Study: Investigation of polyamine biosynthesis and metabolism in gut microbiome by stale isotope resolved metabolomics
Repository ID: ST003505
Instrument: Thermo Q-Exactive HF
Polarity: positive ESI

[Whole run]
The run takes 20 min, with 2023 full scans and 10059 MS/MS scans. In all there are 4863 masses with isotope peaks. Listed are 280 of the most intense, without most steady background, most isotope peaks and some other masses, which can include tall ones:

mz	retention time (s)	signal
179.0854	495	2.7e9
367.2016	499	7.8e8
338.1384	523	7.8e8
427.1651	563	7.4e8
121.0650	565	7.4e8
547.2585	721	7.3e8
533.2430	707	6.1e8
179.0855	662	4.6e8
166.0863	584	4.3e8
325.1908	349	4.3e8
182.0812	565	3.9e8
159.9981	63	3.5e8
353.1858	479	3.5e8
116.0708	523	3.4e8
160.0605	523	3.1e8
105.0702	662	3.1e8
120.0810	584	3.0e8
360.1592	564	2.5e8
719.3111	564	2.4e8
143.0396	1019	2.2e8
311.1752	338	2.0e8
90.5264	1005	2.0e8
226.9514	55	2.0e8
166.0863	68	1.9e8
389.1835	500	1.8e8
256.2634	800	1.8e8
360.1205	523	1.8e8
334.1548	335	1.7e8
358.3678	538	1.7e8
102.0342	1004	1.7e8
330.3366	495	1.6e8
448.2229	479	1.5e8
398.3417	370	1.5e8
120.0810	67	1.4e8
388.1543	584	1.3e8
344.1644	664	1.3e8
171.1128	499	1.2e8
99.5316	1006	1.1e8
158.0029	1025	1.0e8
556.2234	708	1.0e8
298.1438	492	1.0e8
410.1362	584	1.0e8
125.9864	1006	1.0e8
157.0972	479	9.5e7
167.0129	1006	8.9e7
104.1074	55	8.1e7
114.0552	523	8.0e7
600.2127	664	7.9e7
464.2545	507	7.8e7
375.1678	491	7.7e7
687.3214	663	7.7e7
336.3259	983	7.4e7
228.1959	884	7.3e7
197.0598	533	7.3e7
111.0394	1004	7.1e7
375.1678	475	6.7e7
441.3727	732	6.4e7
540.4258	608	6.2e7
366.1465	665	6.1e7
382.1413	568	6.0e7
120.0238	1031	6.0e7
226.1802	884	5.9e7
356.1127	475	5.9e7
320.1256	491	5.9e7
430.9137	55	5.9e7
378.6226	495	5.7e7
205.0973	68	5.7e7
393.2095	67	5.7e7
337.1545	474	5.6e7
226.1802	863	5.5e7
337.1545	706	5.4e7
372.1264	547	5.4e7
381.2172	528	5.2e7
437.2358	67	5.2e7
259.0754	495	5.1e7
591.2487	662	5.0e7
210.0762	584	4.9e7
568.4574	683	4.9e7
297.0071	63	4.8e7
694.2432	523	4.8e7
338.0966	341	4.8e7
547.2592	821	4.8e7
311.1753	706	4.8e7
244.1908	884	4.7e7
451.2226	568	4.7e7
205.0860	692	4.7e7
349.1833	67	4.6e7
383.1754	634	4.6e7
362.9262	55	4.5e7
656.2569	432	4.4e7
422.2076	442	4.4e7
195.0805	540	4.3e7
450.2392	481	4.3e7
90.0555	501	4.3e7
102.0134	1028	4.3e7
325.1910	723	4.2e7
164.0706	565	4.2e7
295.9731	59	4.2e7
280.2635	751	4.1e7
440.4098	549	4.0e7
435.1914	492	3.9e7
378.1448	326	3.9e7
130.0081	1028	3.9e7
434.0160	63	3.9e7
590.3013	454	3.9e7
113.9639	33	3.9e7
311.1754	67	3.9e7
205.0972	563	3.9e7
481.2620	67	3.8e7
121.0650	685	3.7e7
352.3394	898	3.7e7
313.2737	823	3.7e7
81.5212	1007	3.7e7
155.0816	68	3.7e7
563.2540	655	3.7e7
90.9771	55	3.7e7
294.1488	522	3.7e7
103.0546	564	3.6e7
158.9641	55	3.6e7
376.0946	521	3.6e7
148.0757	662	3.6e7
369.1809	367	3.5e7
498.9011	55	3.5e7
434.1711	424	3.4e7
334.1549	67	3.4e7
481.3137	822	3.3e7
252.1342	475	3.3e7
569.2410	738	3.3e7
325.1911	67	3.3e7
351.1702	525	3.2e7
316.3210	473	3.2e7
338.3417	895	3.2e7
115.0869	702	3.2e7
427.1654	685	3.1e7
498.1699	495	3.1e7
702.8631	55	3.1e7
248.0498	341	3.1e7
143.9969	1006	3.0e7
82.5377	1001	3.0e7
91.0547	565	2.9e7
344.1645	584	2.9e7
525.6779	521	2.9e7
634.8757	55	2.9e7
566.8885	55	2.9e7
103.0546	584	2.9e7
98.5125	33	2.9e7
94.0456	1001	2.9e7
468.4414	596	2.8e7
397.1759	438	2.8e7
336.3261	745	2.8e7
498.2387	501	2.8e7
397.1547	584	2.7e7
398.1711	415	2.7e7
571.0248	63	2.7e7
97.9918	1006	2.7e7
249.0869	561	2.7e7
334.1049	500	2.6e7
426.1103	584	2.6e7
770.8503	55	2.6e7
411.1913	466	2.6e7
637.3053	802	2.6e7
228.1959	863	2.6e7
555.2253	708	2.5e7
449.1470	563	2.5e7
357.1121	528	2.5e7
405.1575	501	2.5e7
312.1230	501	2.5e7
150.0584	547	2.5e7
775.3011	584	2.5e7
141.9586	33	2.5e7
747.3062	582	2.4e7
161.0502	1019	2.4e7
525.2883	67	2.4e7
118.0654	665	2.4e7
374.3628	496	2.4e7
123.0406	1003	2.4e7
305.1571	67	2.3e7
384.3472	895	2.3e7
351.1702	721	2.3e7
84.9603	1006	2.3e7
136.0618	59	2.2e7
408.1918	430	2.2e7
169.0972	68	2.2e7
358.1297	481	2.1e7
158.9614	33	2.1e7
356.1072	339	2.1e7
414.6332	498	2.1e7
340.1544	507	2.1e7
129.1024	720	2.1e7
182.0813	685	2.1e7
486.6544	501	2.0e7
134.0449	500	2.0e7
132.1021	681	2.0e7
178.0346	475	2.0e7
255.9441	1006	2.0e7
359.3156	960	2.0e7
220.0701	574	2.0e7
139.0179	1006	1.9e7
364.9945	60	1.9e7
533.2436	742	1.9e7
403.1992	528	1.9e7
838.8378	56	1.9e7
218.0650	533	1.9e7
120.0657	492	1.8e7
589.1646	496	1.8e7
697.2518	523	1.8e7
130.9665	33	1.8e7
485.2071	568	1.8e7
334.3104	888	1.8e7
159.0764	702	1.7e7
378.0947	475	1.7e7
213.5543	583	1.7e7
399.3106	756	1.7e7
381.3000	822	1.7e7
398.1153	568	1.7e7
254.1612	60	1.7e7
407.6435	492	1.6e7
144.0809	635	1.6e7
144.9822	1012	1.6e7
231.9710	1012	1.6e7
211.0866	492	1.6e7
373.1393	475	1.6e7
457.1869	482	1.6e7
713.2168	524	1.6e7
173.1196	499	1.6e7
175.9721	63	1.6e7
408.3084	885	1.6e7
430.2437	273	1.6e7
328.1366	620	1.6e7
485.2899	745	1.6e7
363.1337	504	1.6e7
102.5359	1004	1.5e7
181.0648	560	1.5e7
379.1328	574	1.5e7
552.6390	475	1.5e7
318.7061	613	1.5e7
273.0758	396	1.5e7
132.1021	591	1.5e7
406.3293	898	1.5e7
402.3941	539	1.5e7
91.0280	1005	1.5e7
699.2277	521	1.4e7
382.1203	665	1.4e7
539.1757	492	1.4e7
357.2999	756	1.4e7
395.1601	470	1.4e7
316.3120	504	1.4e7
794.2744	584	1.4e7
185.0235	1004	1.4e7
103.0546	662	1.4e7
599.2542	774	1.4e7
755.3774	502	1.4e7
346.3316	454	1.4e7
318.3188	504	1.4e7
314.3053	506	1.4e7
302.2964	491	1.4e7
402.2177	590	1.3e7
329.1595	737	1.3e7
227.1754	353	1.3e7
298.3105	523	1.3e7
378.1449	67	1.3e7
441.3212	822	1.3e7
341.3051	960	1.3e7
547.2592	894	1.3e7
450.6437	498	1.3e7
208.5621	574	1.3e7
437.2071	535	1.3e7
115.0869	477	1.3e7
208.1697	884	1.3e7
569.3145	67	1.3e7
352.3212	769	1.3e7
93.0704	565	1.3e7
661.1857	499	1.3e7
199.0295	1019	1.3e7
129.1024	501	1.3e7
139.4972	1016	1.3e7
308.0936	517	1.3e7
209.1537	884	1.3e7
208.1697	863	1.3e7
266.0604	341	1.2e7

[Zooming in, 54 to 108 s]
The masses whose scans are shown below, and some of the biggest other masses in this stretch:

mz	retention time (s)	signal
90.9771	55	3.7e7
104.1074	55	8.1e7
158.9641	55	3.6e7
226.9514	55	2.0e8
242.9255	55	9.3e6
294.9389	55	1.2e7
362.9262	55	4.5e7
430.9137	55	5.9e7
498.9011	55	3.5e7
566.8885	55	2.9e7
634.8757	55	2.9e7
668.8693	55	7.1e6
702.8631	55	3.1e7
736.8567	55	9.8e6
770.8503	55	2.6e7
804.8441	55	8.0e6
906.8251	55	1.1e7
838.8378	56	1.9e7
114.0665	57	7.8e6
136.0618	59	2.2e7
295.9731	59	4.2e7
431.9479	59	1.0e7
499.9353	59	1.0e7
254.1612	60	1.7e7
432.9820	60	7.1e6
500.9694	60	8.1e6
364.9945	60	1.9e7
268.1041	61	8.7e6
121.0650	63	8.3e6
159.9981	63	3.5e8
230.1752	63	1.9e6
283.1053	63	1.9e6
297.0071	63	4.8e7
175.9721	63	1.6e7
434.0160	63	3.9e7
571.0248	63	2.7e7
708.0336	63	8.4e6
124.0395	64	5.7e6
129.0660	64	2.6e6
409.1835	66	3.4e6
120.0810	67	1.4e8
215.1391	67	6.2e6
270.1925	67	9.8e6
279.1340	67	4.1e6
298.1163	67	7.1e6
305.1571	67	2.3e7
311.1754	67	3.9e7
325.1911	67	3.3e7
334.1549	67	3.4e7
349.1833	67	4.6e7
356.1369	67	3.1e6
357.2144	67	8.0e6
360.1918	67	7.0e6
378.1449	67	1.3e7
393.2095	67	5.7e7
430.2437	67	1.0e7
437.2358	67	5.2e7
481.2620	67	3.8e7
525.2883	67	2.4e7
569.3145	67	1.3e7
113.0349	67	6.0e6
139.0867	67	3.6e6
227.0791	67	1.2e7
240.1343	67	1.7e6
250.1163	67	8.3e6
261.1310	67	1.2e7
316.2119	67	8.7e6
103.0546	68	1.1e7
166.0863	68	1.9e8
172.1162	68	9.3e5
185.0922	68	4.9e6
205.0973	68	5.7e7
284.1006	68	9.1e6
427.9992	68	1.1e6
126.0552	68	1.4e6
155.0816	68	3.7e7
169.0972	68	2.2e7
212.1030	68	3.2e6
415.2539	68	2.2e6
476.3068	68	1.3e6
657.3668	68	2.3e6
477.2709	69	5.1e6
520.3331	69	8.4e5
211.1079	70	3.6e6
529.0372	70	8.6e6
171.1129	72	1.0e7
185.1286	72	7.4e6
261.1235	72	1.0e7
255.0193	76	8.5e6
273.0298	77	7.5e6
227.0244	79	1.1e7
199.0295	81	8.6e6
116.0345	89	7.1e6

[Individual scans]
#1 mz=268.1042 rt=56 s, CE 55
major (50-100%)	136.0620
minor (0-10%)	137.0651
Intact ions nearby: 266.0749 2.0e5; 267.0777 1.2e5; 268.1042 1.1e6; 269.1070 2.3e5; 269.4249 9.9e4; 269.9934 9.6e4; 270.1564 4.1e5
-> Best structure, with high confidence: Adenosine, Nc1ncnc2c1ncn2C1OC(CO)C(O)C1O (C10H13N5O4, [M+H]+).
Assigned peaks:
136.0620 C5H6N5+ protonated adenine
Ranked candidates for C10H13N5O4 [M+H]+:
92% Adenosine, Nc1ncnc2c1ncn2C1OC(CO)C(O)C1O
8% not listed

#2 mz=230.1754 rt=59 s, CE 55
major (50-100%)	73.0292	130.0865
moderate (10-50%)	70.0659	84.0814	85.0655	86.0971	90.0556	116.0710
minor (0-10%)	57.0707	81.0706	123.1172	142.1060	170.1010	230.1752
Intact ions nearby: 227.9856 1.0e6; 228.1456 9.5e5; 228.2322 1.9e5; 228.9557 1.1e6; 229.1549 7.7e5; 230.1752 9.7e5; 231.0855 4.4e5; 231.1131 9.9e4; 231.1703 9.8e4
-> Ion formula C12H24NO3+; adduct and structure open.
Assigned peaks:
57.0707 C4H9+ (C8H15NO3 lost)
70.0659 C4H8N+ (C8H16O3 lost)
73.0292 C3H5O2+ (C9H19NO lost)
81.0706 C6H9+ (C6H15NO3 lost)
84.0814 C5H10N+ (C7H14O3 lost)
85.0655 C5H9O+ (C7H15NO2 lost)
86.0971 C5H12N+ (C7H12O3 lost)
90.0556 C3H8NO2+ (C9H16O lost)
116.0710 C5H10NO2+ (C7H14O lost)
123.1172 C9H15+ (C3H9NO3 lost)
130.0865 C6H12NO2+ (C6H12O lost)
230.1752 precursor

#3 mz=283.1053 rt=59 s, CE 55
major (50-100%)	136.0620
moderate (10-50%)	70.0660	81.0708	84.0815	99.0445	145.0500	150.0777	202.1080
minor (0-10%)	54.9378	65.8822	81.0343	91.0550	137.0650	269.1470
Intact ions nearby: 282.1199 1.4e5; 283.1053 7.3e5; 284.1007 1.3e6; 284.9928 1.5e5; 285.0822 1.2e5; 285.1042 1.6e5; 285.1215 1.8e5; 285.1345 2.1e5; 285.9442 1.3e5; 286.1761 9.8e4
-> Likely cyclo(tyrosyl-prolyl), O=C1NC(Cc2ccc(O)cc2)C(=O)N2CCCC12 or a close isomer (C14H16N2O3, [M+Na]+). Class: Carboxylic acids and derivatives. Another ion of the same compound would help confirm this.
Assigned peaks:
70.0660 C4H8N+
81.0343 C5H5O+
81.0708 C6H9+
84.0815 C5H10N+ (C9H6NNaO3 lost)
91.0550 C7H7+ (C7H9N2NaO3 lost)
99.0445 C5H7O2+ (C9H9N2NaO lost)
145.0500 C7H8NNaO+•

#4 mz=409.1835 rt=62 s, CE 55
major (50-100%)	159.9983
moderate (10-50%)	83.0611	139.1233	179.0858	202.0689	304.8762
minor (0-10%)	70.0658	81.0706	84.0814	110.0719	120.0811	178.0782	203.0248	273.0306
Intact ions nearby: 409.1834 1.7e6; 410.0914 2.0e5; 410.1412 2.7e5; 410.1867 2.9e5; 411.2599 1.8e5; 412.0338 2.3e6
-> Best ion formula, uncertain: C16H34KO9+. Another ion of the same compound would help confirm this. Much of the strong signal is not assigned to this ion.

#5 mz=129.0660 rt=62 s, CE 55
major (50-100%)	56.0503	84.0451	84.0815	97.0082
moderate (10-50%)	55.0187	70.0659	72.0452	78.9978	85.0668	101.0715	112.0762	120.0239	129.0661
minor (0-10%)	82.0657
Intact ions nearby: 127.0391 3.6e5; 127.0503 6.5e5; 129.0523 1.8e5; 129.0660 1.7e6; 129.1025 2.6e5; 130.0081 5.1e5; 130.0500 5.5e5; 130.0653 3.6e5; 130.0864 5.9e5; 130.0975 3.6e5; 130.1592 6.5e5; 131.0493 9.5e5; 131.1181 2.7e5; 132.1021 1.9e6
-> Ion formula C5H9N2O2+; adduct and structure open.
Assigned peaks:
55.0187 C3H3O+ (C2H6N2O lost)
56.0503 C3H6N+ (C2H3NO2 lost)
70.0659 C4H8N+ (CHNO2 lost)
72.0452 C3H6NO+ (C2H3NO lost)
84.0451 C4H6NO+ (CH3NO lost)
101.0715 C4H9N2O+ (CO lost)
129.0661 precursor

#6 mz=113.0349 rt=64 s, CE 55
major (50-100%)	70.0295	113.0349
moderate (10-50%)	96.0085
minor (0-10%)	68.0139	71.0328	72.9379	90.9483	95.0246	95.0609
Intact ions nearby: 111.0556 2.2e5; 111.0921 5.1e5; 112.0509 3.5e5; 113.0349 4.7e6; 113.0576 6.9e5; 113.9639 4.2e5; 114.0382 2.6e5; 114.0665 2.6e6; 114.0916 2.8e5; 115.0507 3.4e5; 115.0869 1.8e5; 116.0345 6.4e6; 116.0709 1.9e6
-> Putatively Uracil (C4H4N2O2, [M+H]+): O=c1cc[nH]c(=O)[nH]1.
Assigned peaks:
68.0139 C3H2NO+ (CH3NO lost)
70.0295 C3H4NO+ (HNCO lost)
95.0246 C4H3N2O+ (H2O lost)
96.0085 C4H2NO2+ (NH3 lost)
113.0349 precursor

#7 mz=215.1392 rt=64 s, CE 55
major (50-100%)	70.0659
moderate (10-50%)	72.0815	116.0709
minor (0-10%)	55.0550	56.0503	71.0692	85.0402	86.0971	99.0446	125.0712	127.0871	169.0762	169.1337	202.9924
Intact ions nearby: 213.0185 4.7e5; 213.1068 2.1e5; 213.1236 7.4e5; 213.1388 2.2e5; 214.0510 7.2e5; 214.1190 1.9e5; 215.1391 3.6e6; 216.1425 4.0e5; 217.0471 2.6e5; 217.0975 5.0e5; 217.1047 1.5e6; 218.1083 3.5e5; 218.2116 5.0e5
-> C10H19N2O3+; most likely C10H18N2O3 as [M+H]+. No structure assigned.
Assigned peaks:
70.0659 C4H8N+ (C6H11NO3 lost)
72.0815 C4H10N+ (C6H9NO3 lost)
86.0971 C5H12N+ (C5H7NO3 lost)
116.0709 C5H10NO2+ (C5H9NO lost)

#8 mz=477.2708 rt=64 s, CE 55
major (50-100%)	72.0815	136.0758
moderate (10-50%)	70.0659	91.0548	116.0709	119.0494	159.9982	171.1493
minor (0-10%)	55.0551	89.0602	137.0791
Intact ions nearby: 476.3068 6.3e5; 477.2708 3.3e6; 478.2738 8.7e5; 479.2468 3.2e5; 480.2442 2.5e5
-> Ion formula C24H37N4O6+; adduct and structure open.
Assigned peaks:
55.0551 C4H7+
70.0659 C4H8N+
72.0815 C4H10N+
91.0548 C7H7+
116.0709 C5H10NO2+
119.0494 C8H7O+
136.0758 C8H10NO+
171.1493 C9H19N2O+

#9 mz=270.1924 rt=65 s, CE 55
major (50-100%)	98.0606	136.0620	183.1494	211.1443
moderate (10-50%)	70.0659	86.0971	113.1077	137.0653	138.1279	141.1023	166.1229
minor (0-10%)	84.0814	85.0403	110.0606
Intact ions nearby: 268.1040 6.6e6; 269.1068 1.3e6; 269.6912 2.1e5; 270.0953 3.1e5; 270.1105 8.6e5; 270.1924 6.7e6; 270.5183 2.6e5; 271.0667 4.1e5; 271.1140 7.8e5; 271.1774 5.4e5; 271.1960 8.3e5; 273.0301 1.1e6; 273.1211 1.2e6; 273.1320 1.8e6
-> C12H24N5O2+; most likely C12H23N5O2 as [M+H]+. No structure assigned.
Assigned peaks:
70.0659 C4H8N+
84.0814 C5H10N+ (C7H14N4O2 lost)
85.0403 C3H5N2O+ (C9H19N3O lost)
86.0971 C5H12N+ (C7H12N4O2 lost)
98.0606 C5H8NO+ (C7H16N4O lost)
110.0606 C6H8NO+ (C6H16N4O lost)
113.1077 C6H13N2+ (C6H11N3O2 lost)
136.0620 C5H6N5+
138.1279 C9H16N+ (C3H8N4O2 lost)
141.1023 C7H13N2O+ (C5H11N3O lost)
166.1229 C10H16NO+ (C2H8N4O lost)
183.1494 C10H19N2O+ (C2H5N3O lost)
211.1443 C11H19N2O2+ (CH5N3 lost)
Ranked candidates for C12H23N5O2 [M+H]+:
44% cyclo(L-Leu-Arg), CC(C)CC1NC(=O)C(CCCNC(=N)N)NC1=O
7% CCC(C)C1NC(=O)C(CCCNC(=N)N)NC1=O (in silico)
49% not listed

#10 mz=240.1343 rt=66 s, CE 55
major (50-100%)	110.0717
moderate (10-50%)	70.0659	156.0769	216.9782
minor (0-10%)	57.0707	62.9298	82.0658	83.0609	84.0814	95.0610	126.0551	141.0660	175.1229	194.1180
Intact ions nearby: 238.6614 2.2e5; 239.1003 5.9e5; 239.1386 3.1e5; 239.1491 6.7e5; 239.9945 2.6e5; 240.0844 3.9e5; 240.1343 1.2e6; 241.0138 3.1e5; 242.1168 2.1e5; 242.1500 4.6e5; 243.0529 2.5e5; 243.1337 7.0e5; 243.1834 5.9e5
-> C11H18N3O3+; most likely C11H17N3O3 as [M+H]+. No structure assigned.
Assigned peaks:
57.0707 C4H9+ (C7H9N3O3 lost)
70.0659 C4H8N+ (C7H10N2O3 lost)
83.0609 C4H7N2+ (C7H11NO3 lost)
95.0610 C5H7N2+ (C6H11NO3 lost)
110.0717 C5H8N3+ (C6H10O3 lost)
141.0660 C6H9N2O2+ (C5H9NO lost)
156.0769 C6H10N3O2+ (C5H8O lost)

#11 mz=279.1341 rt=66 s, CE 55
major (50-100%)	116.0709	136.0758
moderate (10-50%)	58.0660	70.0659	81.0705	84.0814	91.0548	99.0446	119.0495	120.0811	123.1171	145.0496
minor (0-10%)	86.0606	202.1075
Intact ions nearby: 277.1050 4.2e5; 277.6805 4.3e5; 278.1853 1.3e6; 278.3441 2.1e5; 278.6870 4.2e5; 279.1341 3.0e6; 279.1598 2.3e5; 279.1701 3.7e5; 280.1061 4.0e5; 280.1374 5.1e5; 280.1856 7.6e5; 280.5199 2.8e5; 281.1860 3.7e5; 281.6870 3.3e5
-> [M+H]+ of C14H18N2O4. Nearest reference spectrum tyrosyl-proline, NC(Cc1ccc(O)cc1)C(=O)N1CCCC1C(=O)O; the fit is partial, so an isomer is as likely.
Assigned peaks:
70.0659 C4H8N+
84.0814 C5H10N+ (C9H9NO4 lost)
91.0548 C7H7+ (C7H12N2O4 lost)
116.0709 C5H10NO2+ (C9H9NO2 lost)
119.0495 C8H7O+ (C6H12N2O3 lost)
120.0811 C8H10N+ (C6H9NO4 lost)
136.0758 C8H10NO+ (C6H9NO3 lost)

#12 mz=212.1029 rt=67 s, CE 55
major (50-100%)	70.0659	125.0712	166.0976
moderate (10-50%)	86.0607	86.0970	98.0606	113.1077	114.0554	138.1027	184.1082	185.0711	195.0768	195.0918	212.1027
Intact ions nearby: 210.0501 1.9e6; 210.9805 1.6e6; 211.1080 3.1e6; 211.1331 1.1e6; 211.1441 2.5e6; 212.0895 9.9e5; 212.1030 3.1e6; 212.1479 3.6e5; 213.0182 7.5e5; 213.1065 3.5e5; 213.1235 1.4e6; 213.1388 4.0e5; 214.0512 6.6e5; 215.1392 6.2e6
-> C9H14N3O3+; most likely C9H13N3O3 as [M+H]+. No structure assigned.
Assigned peaks:
70.0659 C4H8N+ (C5H6N2O3 lost)
86.0607 C4H8NO+ (C5H6N2O2 lost)
86.0970 C5H12N+ (C4H2N2O3 lost)
98.0606 C5H8NO+ (C4H6N2O2 lost)
113.1077 C6H13N2+ (C3HNO3 lost)
114.0554 C5H8NO2+ (C4H6N2O lost)
125.0712 C6H9N2O+ (C3H5NO2 lost)
138.1027 C7H12N3+ (C2H2O3 lost)
166.0976 C8H12N3O+ (CH2O2 lost)
184.1082 C8H14N3O2+ (CO lost)
195.0768 C9H11N2O3+ (NH3 lost)
212.1027 precursor

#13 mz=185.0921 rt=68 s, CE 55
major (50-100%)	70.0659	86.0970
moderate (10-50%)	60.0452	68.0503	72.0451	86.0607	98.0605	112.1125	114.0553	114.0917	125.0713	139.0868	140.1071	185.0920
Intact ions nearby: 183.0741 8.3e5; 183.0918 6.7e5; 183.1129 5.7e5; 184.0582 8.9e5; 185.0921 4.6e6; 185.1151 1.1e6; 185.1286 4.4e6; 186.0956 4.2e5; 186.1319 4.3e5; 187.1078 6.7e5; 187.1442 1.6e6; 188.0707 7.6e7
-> Ion formula C8H13N2O3+; adduct and structure open.
Assigned peaks:
60.0452 C2H6NO+ (C6H7NO2 lost)
68.0503 C4H6N+ (C4H7NO3 lost)
70.0659 C4H8N+ (C4H5NO3 lost)
72.0451 C3H6NO+ (C5H7NO2 lost)
86.0607 C4H8NO+ (C4H5NO2 lost)
86.0970 C5H12N+ (C3HNO3 lost)
98.0605 C5H8NO+ (C3H5NO2 lost)
114.0553 C5H8NO2+ (C3H5NO lost)
114.0917 C6H12NO+ (C2HNO2 lost)
125.0713 C6H9N2O+ (C2H4O2 lost)
139.0868 C7H11N2O+ (CH2O2 lost)
185.0920 precursor
Ranked candidates for C8H12N2O3 [M+H]+:
7% O=C1NC(CO)C(=O)N2CCCC12
6% S,R,R-cyclo(Ala, OHPro), CC1N=C(O)C2CC(O)CN2C1=O
87% not listed

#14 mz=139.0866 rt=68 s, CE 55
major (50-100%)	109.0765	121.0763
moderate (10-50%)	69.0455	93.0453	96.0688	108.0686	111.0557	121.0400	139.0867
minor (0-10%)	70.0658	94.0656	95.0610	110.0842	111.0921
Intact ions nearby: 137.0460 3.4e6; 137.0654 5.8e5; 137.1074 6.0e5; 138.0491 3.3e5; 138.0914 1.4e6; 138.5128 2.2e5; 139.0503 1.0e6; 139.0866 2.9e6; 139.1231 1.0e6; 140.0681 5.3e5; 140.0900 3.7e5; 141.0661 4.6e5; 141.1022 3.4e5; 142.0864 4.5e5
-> Ion formula C7H11N2O+; adduct and structure open.
Assigned peaks:
69.0455 C3H5N2+ (C4H6O lost)
70.0658 C4H8N+ (C3H3NO lost)
93.0453 C5H5N2+ (C2H6O lost)
94.0656 C6H8N+ (CH3NO lost)
95.0610 C5H7N2+ (C2H4O lost)
108.0686 C6H8N2+•
109.0765 C6H9N2+ (CH2O lost)
111.0557 C5H7N2O+ (C2H4 lost)
111.0921 C6H11N2+ (CO lost)
121.0763 C7H9N2+ (H2O lost)
139.0867 precursor

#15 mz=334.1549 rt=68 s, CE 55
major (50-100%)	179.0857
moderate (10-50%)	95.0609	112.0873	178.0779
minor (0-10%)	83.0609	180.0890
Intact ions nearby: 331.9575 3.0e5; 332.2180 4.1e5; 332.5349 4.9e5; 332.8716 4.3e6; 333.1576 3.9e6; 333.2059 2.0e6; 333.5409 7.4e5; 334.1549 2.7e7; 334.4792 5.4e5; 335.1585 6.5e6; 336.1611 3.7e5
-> C20H20N3O2+; most likely C20H19N3O2 as [M+H]+. No structure assigned. Class: Fluorenes.
Assigned peaks:
95.0609 C5H7N2+
112.0873 C5H10N3+
178.0779 C14H10+•
179.0857 C14H11+ (C6H9N3O2 lost)

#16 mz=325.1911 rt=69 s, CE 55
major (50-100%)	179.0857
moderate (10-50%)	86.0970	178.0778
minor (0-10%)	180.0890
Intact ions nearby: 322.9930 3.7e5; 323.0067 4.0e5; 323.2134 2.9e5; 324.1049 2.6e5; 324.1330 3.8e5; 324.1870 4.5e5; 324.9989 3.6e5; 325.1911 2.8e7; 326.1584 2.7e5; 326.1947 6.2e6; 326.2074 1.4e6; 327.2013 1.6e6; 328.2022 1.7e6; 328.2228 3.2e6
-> Ion formula C20H25N2O2+; adduct and structure open. Class: Fluorenes.
Assigned peaks:
86.0970 C5H12N+
178.0778 C14H10+•
179.0857 C14H11+ (C6H14N2O2 lost)

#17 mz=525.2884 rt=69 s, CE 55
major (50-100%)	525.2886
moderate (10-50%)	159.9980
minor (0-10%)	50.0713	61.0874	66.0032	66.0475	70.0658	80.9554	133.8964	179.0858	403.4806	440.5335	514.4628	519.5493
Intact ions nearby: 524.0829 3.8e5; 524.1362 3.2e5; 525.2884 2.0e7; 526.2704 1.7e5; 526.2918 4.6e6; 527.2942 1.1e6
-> Low-mass fragments fit 70.0658 C4H8N+.

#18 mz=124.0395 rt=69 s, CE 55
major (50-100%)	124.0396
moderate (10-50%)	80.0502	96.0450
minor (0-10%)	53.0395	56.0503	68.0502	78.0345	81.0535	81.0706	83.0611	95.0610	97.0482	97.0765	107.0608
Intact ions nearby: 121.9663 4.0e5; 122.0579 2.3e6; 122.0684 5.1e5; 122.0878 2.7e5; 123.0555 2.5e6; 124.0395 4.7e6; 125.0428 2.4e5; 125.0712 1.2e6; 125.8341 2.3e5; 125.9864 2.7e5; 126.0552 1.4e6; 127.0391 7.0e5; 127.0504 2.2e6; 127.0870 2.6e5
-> nicotinic acid, C6H5NO2, [M+H]+, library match (level 2). SMILES O=C(O)c1cccnc1 Alternative with the same formula: Isonicotinic acid (O=C(O)c1ccncc1).
Assigned peaks:
53.0395 C4H5+ (C2HNO2 lost)
68.0502 C4H6N+ (C2O2 lost)
78.0345 C5H4N+ (CH2O2 lost)
80.0502 C5H6N+ (CO2 lost)
96.0450 C5H6NO+ (CO lost)
124.0396 precursor

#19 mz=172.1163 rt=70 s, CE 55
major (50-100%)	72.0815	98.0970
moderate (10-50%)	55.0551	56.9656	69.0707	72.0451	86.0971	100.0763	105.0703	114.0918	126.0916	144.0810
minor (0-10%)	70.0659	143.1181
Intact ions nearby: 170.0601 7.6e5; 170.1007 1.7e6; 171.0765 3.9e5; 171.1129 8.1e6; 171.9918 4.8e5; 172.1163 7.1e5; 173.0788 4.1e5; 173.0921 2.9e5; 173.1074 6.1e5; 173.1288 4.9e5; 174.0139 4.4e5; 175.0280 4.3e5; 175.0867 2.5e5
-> Low-mass fragments fit 98.0970 C6H12N+, 86.0971 C5H12N+, 70.0659 C4H8N+.

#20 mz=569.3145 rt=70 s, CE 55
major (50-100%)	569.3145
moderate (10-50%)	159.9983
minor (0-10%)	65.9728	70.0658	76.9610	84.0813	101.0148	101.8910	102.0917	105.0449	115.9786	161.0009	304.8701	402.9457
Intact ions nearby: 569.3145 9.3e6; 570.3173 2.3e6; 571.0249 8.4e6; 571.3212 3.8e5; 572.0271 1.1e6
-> Low-mass fragments fit 105.0449 C6H5N2+, 102.0917 C5H12NO+, 84.0813 C5H10N+, 70.0658 C4H8N+.

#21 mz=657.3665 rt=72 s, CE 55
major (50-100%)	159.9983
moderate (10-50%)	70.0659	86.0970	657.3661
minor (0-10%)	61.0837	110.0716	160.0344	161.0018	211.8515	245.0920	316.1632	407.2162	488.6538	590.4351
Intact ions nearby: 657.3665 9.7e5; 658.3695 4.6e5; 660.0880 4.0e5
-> Low-mass fragments fit 110.0716 C5H8N3+, 86.0970 C5H12N+.

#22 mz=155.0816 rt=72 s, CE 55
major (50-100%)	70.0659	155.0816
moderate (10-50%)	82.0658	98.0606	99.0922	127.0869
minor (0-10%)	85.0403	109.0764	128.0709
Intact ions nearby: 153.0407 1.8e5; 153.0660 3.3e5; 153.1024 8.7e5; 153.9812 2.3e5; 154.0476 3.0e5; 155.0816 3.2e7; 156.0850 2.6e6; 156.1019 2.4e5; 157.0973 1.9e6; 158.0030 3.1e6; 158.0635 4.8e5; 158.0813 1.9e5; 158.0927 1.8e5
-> [M+H]+ of C7H10N2O2: Cyclo-prolylglycine, O=C1NCC(=O)N2CCCC12, or an isomer much like it.
Assigned peaks:
70.0659 C4H8N+ (C3H3NO2 lost)
82.0658 C5H8N+ (C2H3NO2 lost)
85.0403 C3H5N2O+ (C4H6O lost)
98.0606 C5H8NO+ (C2H3NO lost)
99.0922 C5H11N2+ (C2O2 lost)
127.0869 C6H11N2O+ (CO lost)
155.0816 precursor

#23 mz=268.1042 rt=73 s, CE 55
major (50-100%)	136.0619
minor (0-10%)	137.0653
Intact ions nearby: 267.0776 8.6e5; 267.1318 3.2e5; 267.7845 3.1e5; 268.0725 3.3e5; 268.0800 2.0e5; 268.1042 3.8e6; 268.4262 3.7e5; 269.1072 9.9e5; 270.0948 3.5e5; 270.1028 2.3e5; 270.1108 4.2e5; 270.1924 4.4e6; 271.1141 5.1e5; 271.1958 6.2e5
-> Best structure, with high confidence: Adenosine, Nc1ncnc2c1ncn2C1OC(CO)C(O)C1O (C10H13N5O4, [M+H]+).
Assigned peaks:
136.0619 C5H6N5+ protonated adenine
Ranked candidates for C10H13N5O4 [M+H]+:
92% Adenosine, Nc1ncnc2c1ncn2C1OC(CO)C(O)C1O
8% not listed

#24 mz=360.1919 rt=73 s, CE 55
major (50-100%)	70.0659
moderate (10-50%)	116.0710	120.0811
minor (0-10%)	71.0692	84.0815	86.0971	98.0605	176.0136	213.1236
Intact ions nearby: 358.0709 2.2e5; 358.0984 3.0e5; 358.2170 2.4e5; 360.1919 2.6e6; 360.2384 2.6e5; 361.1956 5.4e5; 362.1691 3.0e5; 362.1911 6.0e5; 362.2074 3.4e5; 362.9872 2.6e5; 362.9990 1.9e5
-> C19H26N3O4+; most likely C19H25N3O4 as [M+H]+. No structure assigned. Class: Polypeptides.
Assigned peaks:
70.0659 C4H8N+
116.0710 C5H10NO2+
120.0811 C8H10N+
213.1236 C10H17N2O3+ (C9H9NO lost)
Ranked candidates for C19H25N3O4 [M+H]+:
31% Phe-Pro-Pro, NC(Cc1ccccc1)C(=O)N1CCCC1C(=O)N1CCCC1C(=O)O
69% not listed

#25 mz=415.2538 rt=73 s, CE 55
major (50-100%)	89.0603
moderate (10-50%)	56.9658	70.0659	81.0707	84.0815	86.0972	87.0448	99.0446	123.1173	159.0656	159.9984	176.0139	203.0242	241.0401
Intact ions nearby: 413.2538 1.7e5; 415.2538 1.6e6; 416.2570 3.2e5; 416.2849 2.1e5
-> Low-mass fragments fit 159.0656 C7H11O4+, 123.1173 C9H15+, 99.0446 C5H7O2+, 89.0603 C4H9O2+, 87.0448 C4H7O2+, 84.0815 C5H10N+.

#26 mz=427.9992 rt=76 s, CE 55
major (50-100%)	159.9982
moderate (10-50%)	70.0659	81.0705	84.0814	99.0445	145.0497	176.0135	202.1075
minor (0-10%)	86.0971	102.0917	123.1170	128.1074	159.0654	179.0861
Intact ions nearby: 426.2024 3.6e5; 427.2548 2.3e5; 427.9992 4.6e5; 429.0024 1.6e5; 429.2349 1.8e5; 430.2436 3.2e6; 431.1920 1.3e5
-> Low-mass fragments fit 128.1074 C7H14NO+, 123.1170 C9H15+, 102.0917 C5H12NO+, 99.0445 C5H7O2+, 86.0971 C5H12N+, 84.0814 C5H10N+, 81.0705 C6H9+, 70.0659 C4H8N+.

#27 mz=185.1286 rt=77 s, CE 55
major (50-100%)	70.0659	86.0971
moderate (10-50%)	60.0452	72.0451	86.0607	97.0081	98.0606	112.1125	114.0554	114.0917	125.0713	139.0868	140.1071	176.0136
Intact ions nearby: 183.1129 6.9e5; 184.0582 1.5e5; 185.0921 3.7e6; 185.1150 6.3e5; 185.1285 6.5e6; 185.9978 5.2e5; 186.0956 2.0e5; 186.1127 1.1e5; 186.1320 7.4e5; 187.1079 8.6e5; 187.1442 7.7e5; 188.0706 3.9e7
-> Ion formula C9H17N2O2+; adduct and structure open. Class: Carboxylic acids and derivatives.
Assigned peaks:
60.0452 C2H6NO+ (C7H11NO lost)
70.0659 C4H8N+ (C5H9NO2 lost)
72.0451 C3H6NO+ (C6H11NO lost)
86.0607 C4H8NO+ (C5H9NO lost)
86.0971 C5H12N+ (C4H5NO2 lost)
98.0606 C5H8NO+ (C4H9NO lost)
112.1125 C7H14N+ (C2H3NO2 lost)
114.0554 C5H8NO2+ (C4H9N lost)
114.0917 C6H12NO+ (C3H5NO lost)
125.0713 C6H9N2O+ (C3H8O lost)
139.0868 C7H11N2O+ (C2H6O lost)
140.1071 C8H14NO+ (CH3NO lost)
Ranked candidates for C9H16N2O2 [M+H]+:
16% 3-methyl-6-(2-methylpropyl)piperazine-2,5-dione, CC(C)CC1NC(=O)C(C)NC1=O
84% not listed

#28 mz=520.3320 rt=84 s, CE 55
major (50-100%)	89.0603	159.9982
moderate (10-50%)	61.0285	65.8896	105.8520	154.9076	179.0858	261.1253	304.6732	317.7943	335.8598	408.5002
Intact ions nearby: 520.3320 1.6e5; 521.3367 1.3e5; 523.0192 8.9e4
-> Low-mass fragments fit 89.0603 C4H9O2+, 61.0285 C2H5O2+.

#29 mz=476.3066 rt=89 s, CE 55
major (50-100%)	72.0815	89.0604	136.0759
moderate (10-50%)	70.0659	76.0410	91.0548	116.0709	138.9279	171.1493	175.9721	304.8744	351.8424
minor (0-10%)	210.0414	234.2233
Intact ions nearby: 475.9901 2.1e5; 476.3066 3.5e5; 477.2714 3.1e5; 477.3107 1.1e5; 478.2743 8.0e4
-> Low-mass fragments fit 171.1493 C9H19N2O+, 136.0759 C8H10NO+, 116.0709 C5H10NO2+, 91.0548 C7H7+, 89.0604 C4H9O2+, 72.0815 C4H10N+, 70.0659 C4H8N+.

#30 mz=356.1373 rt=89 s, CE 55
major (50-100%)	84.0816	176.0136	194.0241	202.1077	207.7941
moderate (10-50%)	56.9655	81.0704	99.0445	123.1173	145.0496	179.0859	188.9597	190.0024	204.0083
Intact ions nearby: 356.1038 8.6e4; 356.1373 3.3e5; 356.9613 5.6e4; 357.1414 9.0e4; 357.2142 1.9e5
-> This mass peaks at the same time as that of scan 15, and the two masses fit one molecule, C20H19N3O2, as [M+H]+ there and [M+Na]+ here. The ion is then C20H19N3NaO2+.
Assigned peaks:
81.0704 C6H9+
84.0816 C5H10N+
99.0445 C5H7O2+
145.0496 C7H8NNaO+•
179.0859 C14H11+ (C6H8N3NaO2 lost)

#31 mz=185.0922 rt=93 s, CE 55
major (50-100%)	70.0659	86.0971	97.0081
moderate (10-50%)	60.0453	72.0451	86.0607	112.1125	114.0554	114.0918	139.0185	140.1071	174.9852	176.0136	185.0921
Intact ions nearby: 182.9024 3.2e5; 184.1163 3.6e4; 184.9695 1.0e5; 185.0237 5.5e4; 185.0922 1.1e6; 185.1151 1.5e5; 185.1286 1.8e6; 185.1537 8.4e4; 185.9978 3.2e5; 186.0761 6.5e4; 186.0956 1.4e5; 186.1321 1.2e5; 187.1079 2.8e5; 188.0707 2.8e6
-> Best ion formula, uncertain: C8H13N2O3+. The spectrum may be mixed.
Assigned peaks:
60.0453 C2H6NO+ (C6H7NO2 lost)
70.0659 C4H8N+ (C4H5NO3 lost)
72.0451 C3H6NO+ (C5H7NO2 lost)
86.0607 C4H8NO+ (C4H5NO2 lost)
86.0971 C5H12N+ (C3HNO3 lost)
114.0554 C5H8NO2+ (C3H5NO lost)
114.0918 C6H12NO+ (C2HNO2 lost)
185.0921 precursor

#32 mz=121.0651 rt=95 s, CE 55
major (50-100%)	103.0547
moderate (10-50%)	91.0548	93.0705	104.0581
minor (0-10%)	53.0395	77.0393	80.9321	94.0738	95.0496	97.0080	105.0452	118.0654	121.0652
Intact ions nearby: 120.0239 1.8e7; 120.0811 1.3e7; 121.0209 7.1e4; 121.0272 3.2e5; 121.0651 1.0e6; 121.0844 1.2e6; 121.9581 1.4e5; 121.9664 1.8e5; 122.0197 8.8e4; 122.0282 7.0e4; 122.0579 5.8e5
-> Ion formula C8H9O+; adduct and structure open.
Assigned peaks:
91.0548 C7H7+ (CH2O lost)
93.0705 C7H9+ (CO lost)
95.0496 C6H7O+ (C2H2 lost)
103.0547 C8H7+ (H2O lost)
121.0652 precursor

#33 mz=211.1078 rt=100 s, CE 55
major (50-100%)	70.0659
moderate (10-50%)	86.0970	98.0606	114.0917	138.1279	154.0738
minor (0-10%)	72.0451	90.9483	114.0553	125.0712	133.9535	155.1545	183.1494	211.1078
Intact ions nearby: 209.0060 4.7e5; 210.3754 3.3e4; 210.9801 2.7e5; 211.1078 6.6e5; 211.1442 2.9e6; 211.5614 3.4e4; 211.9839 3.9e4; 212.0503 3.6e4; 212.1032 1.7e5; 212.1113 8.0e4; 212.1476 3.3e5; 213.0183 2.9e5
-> C10H15N2O3+; most likely C10H14N2O3 as [M+H]+. No structure assigned.
Assigned peaks:
70.0659 C4H8N+ (C6H7NO3 lost)
72.0451 C3H6NO+ (C7H9NO2 lost)
86.0970 C5H12N+ (C5H3NO3 lost)
98.0606 C5H8NO+ (C5H7NO2 lost)
114.0553 C5H8NO2+ (C5H7NO lost)
114.0917 C6H12NO+ (C4H3NO2 lost)
125.0712 C6H9N2O+ (C4H6O2 lost)
154.0738 C7H10N2O2+•
211.1078 precursor
Ranked candidates for C10H14N2O3 [M+H]+:
22% Cyclic-Pro-hyp, O=C1C2CC(O)CN2C(=O)C2CCCN12
78% not listed

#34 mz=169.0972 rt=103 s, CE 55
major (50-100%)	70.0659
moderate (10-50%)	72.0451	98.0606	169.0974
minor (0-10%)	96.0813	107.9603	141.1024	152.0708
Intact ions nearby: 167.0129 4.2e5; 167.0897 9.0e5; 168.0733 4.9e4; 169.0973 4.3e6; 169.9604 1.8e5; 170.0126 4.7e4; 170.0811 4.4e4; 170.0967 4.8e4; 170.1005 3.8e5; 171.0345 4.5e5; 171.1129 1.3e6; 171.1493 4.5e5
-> Likely Cyclo(-Ala-Pro), CC1N=C(O)C2CCCN2C1=O (C8H12N2O2, [M+H]+). Class: Carboxylic acids and derivatives.
Assigned peaks:
70.0659 C4H8N+ pyrrolinium (proline/pyrrolidine immonium)
72.0451 C3H6NO+ (C5H7NO lost)
96.0813 C6H10N+ (C2H3NO2 lost)
98.0606 C5H8NO+ (C3H5NO lost)
141.1024 C7H13N2O+ (CO lost)
169.0974 precursor
Ranked candidates for C8H12N2O2 [M+H]+:
71% Cyclo(-Ala-Pro), CC1N=C(O)C2CCCN2C1=O
29% not listed

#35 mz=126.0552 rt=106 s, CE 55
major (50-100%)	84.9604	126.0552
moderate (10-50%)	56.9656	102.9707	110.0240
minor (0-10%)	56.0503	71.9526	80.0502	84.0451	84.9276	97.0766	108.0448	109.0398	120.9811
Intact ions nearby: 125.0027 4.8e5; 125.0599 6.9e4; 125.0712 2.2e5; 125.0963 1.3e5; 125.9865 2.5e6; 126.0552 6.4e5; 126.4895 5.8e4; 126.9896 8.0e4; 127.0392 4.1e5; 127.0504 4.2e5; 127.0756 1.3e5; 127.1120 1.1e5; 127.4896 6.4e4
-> Best ion formula, uncertain: C6H8NO2+. The call may need more than this one scan. Much of the strong signal is not assigned to this ion. The spectrum may be mixed.

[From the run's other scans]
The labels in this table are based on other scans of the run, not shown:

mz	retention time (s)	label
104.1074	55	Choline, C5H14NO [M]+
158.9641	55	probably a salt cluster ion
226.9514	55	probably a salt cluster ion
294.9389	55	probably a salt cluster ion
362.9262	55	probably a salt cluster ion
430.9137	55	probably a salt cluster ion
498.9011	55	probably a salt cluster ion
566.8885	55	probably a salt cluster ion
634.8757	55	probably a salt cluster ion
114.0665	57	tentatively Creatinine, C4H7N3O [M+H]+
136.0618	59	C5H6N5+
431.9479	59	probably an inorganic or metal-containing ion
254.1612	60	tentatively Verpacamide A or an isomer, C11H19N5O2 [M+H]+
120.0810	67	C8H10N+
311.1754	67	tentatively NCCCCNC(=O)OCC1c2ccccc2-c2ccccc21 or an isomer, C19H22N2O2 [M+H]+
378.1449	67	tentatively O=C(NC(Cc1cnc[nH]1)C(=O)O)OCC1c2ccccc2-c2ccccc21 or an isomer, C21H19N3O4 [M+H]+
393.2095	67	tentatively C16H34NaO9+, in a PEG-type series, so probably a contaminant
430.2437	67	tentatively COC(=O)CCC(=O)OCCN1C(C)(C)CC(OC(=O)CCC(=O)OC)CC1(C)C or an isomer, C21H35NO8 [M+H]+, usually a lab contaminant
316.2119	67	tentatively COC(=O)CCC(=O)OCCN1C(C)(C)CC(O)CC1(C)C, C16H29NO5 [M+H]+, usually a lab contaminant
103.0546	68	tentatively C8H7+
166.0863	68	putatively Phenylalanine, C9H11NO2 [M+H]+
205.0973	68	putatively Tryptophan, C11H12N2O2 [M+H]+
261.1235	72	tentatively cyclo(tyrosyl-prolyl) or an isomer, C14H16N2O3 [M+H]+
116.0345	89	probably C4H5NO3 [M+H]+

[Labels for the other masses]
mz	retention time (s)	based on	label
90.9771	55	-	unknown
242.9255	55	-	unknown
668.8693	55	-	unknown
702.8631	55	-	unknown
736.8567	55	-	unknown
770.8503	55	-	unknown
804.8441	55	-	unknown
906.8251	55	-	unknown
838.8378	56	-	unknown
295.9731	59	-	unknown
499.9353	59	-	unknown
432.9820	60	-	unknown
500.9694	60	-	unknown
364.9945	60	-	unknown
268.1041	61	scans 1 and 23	Adenosine, C10H13N5O4 [M+H]+
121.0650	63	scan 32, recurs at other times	C8H9O+ (perhaps background, or a peak's tail)
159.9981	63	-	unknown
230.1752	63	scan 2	C12H24NO3+
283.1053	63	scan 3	likely cyclo(tyrosyl-prolyl) or an isomer, C14H16N2O3 [M+Na]+
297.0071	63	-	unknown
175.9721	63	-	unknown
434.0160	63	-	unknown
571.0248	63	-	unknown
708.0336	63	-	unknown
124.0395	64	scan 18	putatively nicotinic acid or an isomer, C6H5NO2 [M+H]+
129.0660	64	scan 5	C5H9N2O2+
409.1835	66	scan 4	tentatively C16H34KO9+ (the spectrum may be mixed), in a PEG-type series, so probably a contaminant
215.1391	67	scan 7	probably C10H18N2O3 [M+H]+
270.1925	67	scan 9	probably C12H23N5O2 [M+H]+
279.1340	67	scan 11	tentatively tyrosyl-proline or an isomer, C14H18N2O4 [M+H]+
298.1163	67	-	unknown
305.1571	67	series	probably an ethoxylated polymer, in a series 44.026 Da apart in neutral mass
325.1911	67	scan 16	C20H25N2O2+
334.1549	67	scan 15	probably C20H19N3O2 [M+H]+
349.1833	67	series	probably an ethoxylated polymer, in a series 44.026 Da apart in neutral mass
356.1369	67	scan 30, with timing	probably [M+Na]+ of the molecule that gives 334.1549 (C20H19N3O2)
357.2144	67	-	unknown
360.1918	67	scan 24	probably C19H25N3O4 [M+H]+
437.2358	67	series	probably an ethoxylated polymer, in a series 44.026 Da apart in neutral mass
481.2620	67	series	probably an ethoxylated polymer, in a series 44.026 Da apart in neutral mass
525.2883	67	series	probably an ethoxylated polymer, in a series 44.026 Da apart in neutral mass
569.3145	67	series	probably an ethoxylated polymer, in a series 44.026 Da apart in neutral mass
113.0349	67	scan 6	putatively Uracil, C4H4N2O2 [M+H]+
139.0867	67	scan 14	C7H11N2O+
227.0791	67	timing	probably [M+Na]+ of the molecule that gives 205.0973 (putatively Tryptophan)
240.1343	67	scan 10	probably C11H17N3O3 [M+H]+
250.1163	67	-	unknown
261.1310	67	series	probably an ethoxylated polymer, in a series 44.026 Da apart in neutral mass
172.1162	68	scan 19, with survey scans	probably an isotope peak of 171.1129
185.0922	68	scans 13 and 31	C8H13N2O3+
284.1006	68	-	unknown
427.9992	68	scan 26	unknown
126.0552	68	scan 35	tentatively C6H8NO2+ (the spectrum may be mixed)
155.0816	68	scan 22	Cyclo-prolylglycine or an isomer, C7H10N2O2 [M+H]+
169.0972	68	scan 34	likely Cyclo(-Ala-Pro), C8H12N2O2 [M+H]+
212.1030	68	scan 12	probably C9H13N3O3 [M+H]+
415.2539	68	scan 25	unknown
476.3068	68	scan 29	unknown
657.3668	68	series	probably an ethoxylated polymer, in a series 44.026 Da apart in neutral mass
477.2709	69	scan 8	C24H37N4O6+
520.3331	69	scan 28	unknown
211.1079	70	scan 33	probably C10H14N2O3 [M+H]+
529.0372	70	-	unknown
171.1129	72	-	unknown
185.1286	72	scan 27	C9H17N2O2+
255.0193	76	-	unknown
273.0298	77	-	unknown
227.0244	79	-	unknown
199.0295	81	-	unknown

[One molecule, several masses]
- At 67 s, 2 masses probably come from one molecule, C20H19N3O2: 334.1549 [M+H]+ and 356.1369 [M+Na]+.
- At 68 s, 2 masses probably come from one molecule, putatively Tryptophan (C11H12N2O2): 205.0973 [M+H]+ and 227.0791 [M+Na]+.